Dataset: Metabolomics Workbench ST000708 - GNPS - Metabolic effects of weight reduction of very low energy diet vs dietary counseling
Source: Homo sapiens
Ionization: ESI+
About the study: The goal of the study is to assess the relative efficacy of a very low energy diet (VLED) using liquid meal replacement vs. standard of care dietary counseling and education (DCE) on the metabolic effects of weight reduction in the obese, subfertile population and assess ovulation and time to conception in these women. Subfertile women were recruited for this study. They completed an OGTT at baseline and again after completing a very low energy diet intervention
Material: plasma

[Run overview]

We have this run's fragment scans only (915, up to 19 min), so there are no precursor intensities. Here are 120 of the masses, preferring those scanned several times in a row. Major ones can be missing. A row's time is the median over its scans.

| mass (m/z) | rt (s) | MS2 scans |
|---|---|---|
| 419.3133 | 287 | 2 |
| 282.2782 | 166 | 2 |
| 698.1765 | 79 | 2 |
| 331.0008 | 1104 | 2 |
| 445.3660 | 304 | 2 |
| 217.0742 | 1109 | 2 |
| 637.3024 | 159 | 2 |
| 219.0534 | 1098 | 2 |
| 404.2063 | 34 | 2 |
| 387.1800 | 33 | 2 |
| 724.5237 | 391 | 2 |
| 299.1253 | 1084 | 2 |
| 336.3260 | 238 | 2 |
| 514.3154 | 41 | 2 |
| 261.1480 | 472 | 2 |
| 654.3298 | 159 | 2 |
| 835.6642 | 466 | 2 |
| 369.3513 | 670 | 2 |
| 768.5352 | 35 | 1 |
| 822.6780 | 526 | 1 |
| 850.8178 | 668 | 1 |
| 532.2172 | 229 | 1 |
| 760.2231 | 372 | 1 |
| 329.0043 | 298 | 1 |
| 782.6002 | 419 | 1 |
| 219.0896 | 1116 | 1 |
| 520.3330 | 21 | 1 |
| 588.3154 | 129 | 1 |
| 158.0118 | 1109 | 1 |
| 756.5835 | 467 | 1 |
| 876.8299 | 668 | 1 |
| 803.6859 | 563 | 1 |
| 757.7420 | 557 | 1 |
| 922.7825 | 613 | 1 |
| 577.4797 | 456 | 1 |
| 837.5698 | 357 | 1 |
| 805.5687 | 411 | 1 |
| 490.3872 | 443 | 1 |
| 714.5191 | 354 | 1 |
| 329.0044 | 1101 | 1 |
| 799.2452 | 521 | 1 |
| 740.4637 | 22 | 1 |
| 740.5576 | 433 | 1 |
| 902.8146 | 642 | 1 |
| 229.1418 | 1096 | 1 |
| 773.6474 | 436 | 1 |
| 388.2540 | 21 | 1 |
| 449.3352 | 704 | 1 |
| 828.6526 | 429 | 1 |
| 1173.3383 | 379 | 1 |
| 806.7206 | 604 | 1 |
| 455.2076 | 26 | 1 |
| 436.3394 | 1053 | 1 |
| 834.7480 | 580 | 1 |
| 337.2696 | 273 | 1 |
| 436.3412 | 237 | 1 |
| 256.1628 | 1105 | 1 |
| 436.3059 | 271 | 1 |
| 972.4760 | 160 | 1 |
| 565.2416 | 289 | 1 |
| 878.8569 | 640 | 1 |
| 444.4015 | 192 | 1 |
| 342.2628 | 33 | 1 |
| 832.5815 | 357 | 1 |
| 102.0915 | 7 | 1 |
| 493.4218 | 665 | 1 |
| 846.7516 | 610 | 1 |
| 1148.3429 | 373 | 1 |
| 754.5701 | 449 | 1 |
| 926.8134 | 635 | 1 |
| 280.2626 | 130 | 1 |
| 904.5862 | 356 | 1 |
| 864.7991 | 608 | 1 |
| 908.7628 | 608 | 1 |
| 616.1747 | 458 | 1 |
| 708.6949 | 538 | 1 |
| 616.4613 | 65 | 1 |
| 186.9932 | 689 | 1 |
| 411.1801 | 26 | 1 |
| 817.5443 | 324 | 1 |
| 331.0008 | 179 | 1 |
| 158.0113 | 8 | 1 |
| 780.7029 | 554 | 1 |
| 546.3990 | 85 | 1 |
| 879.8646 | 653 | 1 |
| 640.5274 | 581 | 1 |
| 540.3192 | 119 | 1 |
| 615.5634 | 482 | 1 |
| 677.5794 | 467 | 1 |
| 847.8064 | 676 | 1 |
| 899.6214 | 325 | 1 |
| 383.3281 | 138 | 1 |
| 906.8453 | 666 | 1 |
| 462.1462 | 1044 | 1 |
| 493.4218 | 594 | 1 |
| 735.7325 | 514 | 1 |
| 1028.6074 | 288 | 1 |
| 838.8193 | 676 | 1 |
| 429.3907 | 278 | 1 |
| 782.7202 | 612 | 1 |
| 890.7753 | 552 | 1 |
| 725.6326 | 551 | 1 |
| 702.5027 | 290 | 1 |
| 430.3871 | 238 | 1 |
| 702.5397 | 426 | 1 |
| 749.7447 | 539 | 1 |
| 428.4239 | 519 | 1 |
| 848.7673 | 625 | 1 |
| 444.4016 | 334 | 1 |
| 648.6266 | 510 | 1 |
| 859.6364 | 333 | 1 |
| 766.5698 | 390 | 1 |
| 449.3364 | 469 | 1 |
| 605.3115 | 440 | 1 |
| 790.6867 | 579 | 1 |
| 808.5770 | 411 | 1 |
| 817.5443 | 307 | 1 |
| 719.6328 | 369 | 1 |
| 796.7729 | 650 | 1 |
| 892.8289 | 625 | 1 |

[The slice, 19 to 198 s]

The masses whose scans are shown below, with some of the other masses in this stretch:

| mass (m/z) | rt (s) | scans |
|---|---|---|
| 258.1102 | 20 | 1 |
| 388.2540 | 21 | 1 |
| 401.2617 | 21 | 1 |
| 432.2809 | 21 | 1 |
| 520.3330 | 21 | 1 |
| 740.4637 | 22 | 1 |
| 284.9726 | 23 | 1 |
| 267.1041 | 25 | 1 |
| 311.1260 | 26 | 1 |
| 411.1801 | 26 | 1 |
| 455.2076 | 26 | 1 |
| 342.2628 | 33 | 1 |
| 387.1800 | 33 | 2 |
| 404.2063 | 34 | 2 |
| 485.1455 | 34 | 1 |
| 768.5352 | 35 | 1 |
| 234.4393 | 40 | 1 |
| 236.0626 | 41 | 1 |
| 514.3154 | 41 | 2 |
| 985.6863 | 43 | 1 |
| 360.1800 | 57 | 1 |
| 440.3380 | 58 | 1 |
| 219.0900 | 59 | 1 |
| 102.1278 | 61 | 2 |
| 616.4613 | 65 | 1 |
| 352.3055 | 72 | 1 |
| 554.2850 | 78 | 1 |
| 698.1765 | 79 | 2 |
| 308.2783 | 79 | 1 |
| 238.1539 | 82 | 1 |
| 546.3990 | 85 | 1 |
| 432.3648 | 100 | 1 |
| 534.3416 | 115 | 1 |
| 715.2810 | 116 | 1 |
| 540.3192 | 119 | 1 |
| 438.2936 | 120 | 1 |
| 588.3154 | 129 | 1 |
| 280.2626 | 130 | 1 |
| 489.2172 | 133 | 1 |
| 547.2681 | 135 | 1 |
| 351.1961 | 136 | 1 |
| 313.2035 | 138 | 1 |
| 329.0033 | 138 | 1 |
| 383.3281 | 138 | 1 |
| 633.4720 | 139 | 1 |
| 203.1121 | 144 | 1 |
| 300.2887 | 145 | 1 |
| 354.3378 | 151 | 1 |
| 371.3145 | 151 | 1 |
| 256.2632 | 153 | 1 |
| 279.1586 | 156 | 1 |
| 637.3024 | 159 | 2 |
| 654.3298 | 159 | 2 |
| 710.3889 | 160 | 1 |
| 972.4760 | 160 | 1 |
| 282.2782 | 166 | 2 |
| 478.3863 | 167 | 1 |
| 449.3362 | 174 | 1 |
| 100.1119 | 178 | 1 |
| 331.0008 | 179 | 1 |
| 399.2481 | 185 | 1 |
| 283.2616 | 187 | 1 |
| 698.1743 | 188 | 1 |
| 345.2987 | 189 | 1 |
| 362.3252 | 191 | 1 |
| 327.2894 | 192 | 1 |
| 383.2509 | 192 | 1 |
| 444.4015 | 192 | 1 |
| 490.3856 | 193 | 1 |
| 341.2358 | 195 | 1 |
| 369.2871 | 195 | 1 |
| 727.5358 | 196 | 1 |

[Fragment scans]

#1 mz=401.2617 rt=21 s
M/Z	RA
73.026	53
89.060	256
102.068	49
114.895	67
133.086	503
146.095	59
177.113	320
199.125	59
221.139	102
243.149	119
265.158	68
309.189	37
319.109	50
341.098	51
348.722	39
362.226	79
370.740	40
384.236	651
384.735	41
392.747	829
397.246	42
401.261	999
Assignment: Losses from the precursor: NH3 to 384.236. Low-mass fragments fit 133.086 C6H13O3+, 89.060 C4H9O2+. Possible markers: 133.086 (polyethylene glycol unit), 89.060 (polyethylene glycol unit).

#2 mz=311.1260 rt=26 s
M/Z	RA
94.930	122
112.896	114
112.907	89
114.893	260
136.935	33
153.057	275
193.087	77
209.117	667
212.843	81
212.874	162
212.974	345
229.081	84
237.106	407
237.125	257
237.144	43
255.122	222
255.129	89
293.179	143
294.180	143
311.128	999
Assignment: Tentative composition C19H19O4+. The call may need more than this one scan.

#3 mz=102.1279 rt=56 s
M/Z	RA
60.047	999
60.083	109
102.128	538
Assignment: Tentative composition C6H16N+.

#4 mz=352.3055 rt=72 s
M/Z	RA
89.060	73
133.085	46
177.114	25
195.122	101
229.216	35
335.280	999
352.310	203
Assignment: Likely formula C18H38O5 ([M+NH4]+, ion C18H42NO5+). Confidence 0.92.
Chance of each structure for C18H38O5 [M+NH4]+:
  2-[2-[2-(2-decoxyethoxy)ethoxy]ethoxy]ethanol, CCCCCCCCCCOCCOCCOCCOCCO: 49%
  2-[2-[2-[2-(8-methylnonoxy)ethoxy]ethoxy]ethoxy]ethanol, CC(C)CCCCCCCOCCOCCOCCOCCO: 4%
  none of these: 47%
Peaks:
  195.122 C8H19O5+ (loss of C10H23N)
  335.280 C18H39O5+ (loss of NH3)

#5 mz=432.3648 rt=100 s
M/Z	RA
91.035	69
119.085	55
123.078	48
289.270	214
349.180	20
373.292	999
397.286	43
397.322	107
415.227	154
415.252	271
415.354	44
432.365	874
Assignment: Losses from the precursor: C3H9N to 373.292. Low-mass fragments fit 119.085 C9H11+. Formula candidates: C24H50NO5+, score 0.11.

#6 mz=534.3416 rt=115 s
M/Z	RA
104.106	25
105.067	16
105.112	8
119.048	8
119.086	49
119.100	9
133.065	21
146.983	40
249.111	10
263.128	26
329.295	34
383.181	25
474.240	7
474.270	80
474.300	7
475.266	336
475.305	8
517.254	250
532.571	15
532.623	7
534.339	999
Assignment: Low-mass fragments fit 119.086 C9H11+, 104.106 C5H14NO+.

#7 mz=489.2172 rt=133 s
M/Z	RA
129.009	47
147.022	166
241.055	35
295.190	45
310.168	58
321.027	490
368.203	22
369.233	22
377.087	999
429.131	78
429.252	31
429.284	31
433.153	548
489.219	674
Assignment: Tentative composition C23H39O7P2+. Another ion of the same compound would help confirm this. Confidence 0.63.
Peaks:
  295.190 C17H27O4+ (loss of C6H12O3P2)
  321.027 C11H15O7P2+ (loss of C12H24)
  433.153 C19H31O7P2+ (loss of C4H8)
  489.219 C23H39O7P2+ precursor

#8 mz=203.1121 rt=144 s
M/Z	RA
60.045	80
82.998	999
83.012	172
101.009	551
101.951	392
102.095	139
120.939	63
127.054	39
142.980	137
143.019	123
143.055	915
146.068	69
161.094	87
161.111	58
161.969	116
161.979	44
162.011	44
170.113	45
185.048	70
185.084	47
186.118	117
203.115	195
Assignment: Low-mass fragments fit 60.045 C2H6NO+.

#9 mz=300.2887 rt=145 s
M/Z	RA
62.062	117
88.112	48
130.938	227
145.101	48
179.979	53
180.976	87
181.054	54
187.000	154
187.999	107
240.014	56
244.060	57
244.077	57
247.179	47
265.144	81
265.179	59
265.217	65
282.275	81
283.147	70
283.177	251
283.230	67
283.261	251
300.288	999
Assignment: Composition C18H38NO2+; not identified further.

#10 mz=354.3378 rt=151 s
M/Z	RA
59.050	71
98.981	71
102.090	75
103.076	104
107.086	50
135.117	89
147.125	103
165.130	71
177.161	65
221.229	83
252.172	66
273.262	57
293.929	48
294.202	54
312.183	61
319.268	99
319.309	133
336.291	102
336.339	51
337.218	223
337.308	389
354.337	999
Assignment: Low-mass fragments fit 135.117 C10H15+, 107.086 C8H11+, 103.076 C5H11O2+, 59.050 C3H7O+.

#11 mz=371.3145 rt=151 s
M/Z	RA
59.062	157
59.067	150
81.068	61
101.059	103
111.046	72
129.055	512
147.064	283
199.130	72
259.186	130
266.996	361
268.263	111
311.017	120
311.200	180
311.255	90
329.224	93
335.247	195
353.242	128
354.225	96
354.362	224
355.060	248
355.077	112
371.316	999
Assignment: Tentative composition C22H43O4+.

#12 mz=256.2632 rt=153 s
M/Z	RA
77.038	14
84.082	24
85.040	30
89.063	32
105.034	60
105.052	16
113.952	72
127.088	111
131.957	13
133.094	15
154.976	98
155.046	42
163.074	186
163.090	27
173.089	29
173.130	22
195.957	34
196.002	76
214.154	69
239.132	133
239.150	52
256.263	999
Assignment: No confident match or formula.

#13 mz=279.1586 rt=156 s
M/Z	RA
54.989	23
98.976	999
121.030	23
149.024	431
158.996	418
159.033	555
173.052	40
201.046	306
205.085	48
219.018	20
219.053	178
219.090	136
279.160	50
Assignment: Reads as calcium adduct ion (CaC10H27N2O4+). Confidence 0.73.

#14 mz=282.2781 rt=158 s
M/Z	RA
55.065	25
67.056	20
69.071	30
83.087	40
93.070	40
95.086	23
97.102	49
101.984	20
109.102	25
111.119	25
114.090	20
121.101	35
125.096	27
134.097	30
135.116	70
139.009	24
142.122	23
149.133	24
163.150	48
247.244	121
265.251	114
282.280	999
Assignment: Composition C18H36NO+; not identified further.

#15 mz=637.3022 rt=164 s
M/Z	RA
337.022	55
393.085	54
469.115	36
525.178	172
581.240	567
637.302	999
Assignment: Tentative composition C33H51O8P2+. Another ion of the same compound would help confirm this. Confidence 0.76.
Peaks:
  337.022 C11H15O8P2+
  393.085 C15H23O8P2+
  469.115 C21H27O8P2+ (loss of C12H24)
  525.178 C25H35O8P2+ (loss of C8H16)
  581.240 C29H43O8P2+ (loss of C4H8)
  637.302 C33H51O8P2+ precursor

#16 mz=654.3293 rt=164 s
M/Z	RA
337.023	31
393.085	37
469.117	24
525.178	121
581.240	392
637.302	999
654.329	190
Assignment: Tentatively CC(C)(C)c1ccc(OP2(=O)OCC3(CO2)COP(=O)(Oc2ccc(C(C)(C)C)cc2C(C)(C)C)OC3)c(C(C)(C)C)c1 (C33H50O8P2, [M+NH4]+). Confidence 0.63.
Chance of each structure for C33H50O8P2 [M+NH4]+:
  CC(C)(C)c1ccc(OP2(=O)OCC3(CO2)COP(=O)(Oc2ccc(C(C)(C)C)cc2C(C)(C)C)OC3)c(C(C)(C)C)c1: 63%
  none of these: 37%
Peaks:
  525.178 C25H35O8P2+ (loss of C8H19N)
  581.240 C29H43O8P2+ (loss of C4H11N)
  637.302 C33H51O8P2+ (loss of NH3)
  654.329 C33H54NO8P2+ precursor

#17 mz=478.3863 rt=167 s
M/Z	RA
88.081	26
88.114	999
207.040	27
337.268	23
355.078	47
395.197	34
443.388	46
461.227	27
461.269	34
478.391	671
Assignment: Composition C29H52NO4+; not identified further. This scan alone may not settle the call.

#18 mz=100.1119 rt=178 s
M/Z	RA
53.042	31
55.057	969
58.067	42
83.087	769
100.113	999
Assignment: Composition C6H14N+; not identified further.

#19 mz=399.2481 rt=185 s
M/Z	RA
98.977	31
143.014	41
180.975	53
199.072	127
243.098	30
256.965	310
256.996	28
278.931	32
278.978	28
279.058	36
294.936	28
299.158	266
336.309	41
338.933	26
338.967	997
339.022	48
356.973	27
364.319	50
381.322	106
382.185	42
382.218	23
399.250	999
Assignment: Tentative composition C18H40O7P+. This scan alone may not settle the call. Some main peaks are unassigned, so the spectrum may be mixed.

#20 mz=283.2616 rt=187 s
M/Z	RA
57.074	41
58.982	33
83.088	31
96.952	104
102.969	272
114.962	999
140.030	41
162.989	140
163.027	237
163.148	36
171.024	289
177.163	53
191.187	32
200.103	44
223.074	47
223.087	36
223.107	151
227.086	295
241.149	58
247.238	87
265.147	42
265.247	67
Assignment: Tentative composition C18H35O2+. Some main peaks are unassigned, so the spectrum may be mixed.

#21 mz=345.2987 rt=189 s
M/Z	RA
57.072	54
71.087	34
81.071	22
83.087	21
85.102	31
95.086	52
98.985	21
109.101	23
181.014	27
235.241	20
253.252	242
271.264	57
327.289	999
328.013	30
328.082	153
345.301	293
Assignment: A weak lead: MG 17:0, C20H40O4, [M+H]+. Confidence 0.62.
Peaks:
  95.086 C7H11+
  253.252 C17H33O+ (loss of C3H8O3)
  271.264 C17H35O2+ (loss of C3H6O2)
  327.289 C20H39O3+ (loss of H2O)
  345.301 C20H41O4+ precursor

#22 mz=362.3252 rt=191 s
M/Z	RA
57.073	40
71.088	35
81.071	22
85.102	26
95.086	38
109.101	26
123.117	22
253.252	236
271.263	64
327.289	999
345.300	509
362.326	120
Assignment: Elutes with scan 21, and the two masses fit one molecule, C20H40O4, as [M+H]+ there and [M+NH4]+ here. Likely the lipid MG 17:0 (C20H40O4, [M+NH4]+). Confidence 0.83.
Peaks:
  253.252 C17H33O+
  271.263 C17H35O2+ (loss of C3H9NO2)
  327.289 C20H39O3+ (loss of H2O + NH3)
  345.300 C20H41O4+ (loss of NH3)
  362.326 C20H44NO4+ precursor

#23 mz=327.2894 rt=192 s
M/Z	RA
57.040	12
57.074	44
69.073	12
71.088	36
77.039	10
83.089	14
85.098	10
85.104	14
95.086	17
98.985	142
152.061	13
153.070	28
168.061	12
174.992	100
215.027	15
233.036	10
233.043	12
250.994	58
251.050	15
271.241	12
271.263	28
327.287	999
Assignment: Appears at about the same time as scan 22, and together they fit one molecule, C20H40O4, as [M+NH4]+ there and [M+H-H2O]+ here. From this scan alone: Low-mass fragments fit 95.086 C7H11+, 77.039 C6H5+.

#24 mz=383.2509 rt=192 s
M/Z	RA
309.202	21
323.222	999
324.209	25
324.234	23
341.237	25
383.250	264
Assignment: Formula candidates: C20H35N2O5+, score 0.09.

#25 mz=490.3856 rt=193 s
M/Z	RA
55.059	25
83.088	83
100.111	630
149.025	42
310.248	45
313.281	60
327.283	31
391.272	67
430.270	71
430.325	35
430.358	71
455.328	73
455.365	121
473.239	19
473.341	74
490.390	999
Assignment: Tentative composition C30H52NO4+. This scan alone may not settle the call.

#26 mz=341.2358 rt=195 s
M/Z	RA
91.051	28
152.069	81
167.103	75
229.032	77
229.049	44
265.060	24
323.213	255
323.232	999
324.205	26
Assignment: Reads as calcium adduct ion (CaC18H37O3+). Confidence 0.53.

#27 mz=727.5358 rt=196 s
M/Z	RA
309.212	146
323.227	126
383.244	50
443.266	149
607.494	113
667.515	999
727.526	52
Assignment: Losses from the precursor: C2H4O2 to 667.515. Formula candidates: C38H81O8P2+, score 0.20.

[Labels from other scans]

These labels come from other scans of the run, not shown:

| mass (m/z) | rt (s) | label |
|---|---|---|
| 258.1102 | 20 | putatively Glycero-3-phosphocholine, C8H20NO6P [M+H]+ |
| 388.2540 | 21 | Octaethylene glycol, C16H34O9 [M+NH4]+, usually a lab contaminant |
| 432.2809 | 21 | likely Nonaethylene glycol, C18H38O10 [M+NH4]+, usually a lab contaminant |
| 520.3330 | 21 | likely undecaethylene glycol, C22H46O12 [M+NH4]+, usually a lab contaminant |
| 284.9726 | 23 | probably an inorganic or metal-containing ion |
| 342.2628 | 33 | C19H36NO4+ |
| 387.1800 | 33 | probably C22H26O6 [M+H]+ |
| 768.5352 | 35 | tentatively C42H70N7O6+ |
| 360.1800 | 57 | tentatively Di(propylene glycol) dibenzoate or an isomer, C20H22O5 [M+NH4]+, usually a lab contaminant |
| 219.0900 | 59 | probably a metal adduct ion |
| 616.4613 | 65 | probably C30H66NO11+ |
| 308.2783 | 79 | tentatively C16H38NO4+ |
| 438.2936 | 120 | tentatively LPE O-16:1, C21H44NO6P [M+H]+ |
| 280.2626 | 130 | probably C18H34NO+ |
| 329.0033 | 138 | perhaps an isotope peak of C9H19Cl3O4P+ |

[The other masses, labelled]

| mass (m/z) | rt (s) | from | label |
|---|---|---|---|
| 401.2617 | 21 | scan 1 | not assigned |
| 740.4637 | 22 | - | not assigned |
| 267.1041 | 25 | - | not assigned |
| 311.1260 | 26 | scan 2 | tentatively C19H19O4+ |
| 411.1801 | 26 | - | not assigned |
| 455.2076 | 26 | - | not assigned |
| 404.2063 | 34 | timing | probably [M+NH4]+ of the molecule that gives 387.1800 (C22H26O6) |
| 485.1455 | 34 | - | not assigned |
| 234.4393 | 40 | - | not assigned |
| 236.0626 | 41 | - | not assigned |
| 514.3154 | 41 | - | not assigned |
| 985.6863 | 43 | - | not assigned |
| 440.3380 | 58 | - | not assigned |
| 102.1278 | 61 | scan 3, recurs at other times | tentatively C6H16N+ (perhaps background, or a peak's tail) |
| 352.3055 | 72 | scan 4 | probably C18H38O5 [M+NH4]+ |
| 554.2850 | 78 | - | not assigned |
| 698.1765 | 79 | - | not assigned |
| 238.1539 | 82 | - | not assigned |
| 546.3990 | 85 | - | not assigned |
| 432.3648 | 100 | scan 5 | not assigned |
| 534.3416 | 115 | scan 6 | not assigned |
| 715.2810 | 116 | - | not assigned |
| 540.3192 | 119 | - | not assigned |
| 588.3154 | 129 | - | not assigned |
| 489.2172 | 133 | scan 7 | tentatively C23H39O7P2+ |
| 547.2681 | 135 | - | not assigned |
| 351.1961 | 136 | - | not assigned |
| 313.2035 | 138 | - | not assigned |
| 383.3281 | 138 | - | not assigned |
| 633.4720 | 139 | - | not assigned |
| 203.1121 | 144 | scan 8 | not assigned |
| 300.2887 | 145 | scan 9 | probably C18H38NO2+ |
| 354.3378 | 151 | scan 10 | not assigned |
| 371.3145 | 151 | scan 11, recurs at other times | tentatively C22H43O4+ (perhaps background, or a peak's tail) |
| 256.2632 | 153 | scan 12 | not assigned |
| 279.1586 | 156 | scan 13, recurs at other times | probably a calcium adduct ion (perhaps background, or a peak's tail) |
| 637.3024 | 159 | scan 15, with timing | probably [M+H]+ of the molecule that gives 654.3298 (C33H50O8P2), usually a lab contaminant |
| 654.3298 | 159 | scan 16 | tentatively CC(C)(C)c1ccc(OP2(=O)OCC3(CO2)COP(=O)(Oc2ccc(C(C)(C)C)cc2C(C)(C)C)OC3)c(C(C)(C)C)c1, C33H50O8P2 [M+NH4]+, usually a lab contaminant |
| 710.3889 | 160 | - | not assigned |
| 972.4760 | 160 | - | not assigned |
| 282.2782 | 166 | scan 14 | probably C18H36NO+ |
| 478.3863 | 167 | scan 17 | probably C29H52NO4+ |
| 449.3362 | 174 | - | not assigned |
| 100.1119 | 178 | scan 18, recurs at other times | probably C6H14N+ (perhaps background, or a peak's tail) |
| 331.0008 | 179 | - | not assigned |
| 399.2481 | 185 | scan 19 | tentatively C18H40O7P+ (the spectrum may be mixed) |
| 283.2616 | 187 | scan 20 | tentatively C18H35O2+ (the spectrum may be mixed) |
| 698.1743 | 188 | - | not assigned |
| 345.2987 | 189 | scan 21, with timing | probably [M+H]+ of the molecule that gives 362.3252 (likely MG 17:0) |
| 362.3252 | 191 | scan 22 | likely MG 17:0, C20H40O4 [M+NH4]+ |
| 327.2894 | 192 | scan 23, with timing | probably [M+H-H2O]+ of the molecule that gives 362.3252 (likely MG 17:0) |
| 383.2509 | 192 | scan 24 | not assigned |
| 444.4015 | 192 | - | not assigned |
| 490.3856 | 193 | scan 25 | tentatively C30H52NO4+ |
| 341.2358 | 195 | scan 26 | probably a calcium adduct ion |
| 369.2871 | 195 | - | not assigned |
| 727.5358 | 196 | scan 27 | not assigned |

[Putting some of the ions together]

- At 33 s, 2 masses probably come from one molecule, C22H26O6: 387.1800 [M+H]+ and 404.2063 [M+NH4]+.
- At 159 s, 2 masses probably come from one molecule, tentatively CC(C)(C)c1ccc(OP2(=O)OCC3(CO2)COP(=O)(Oc2ccc(C(C)(C)C)cc2C(C)(C)C)OC3)c(C(C)(C)C)c1 (C33H50O8P2), usually a lab contaminant: 654.3298 [M+NH4]+ and 637.3024 [M+H]+.
- At 191 s, 3 masses probably come from one molecule, likely MG 17:0 (C20H40O4): 362.3252 [M+NH4]+, 345.2987 [M+H]+ and 327.2894 [M+H-H2O]+.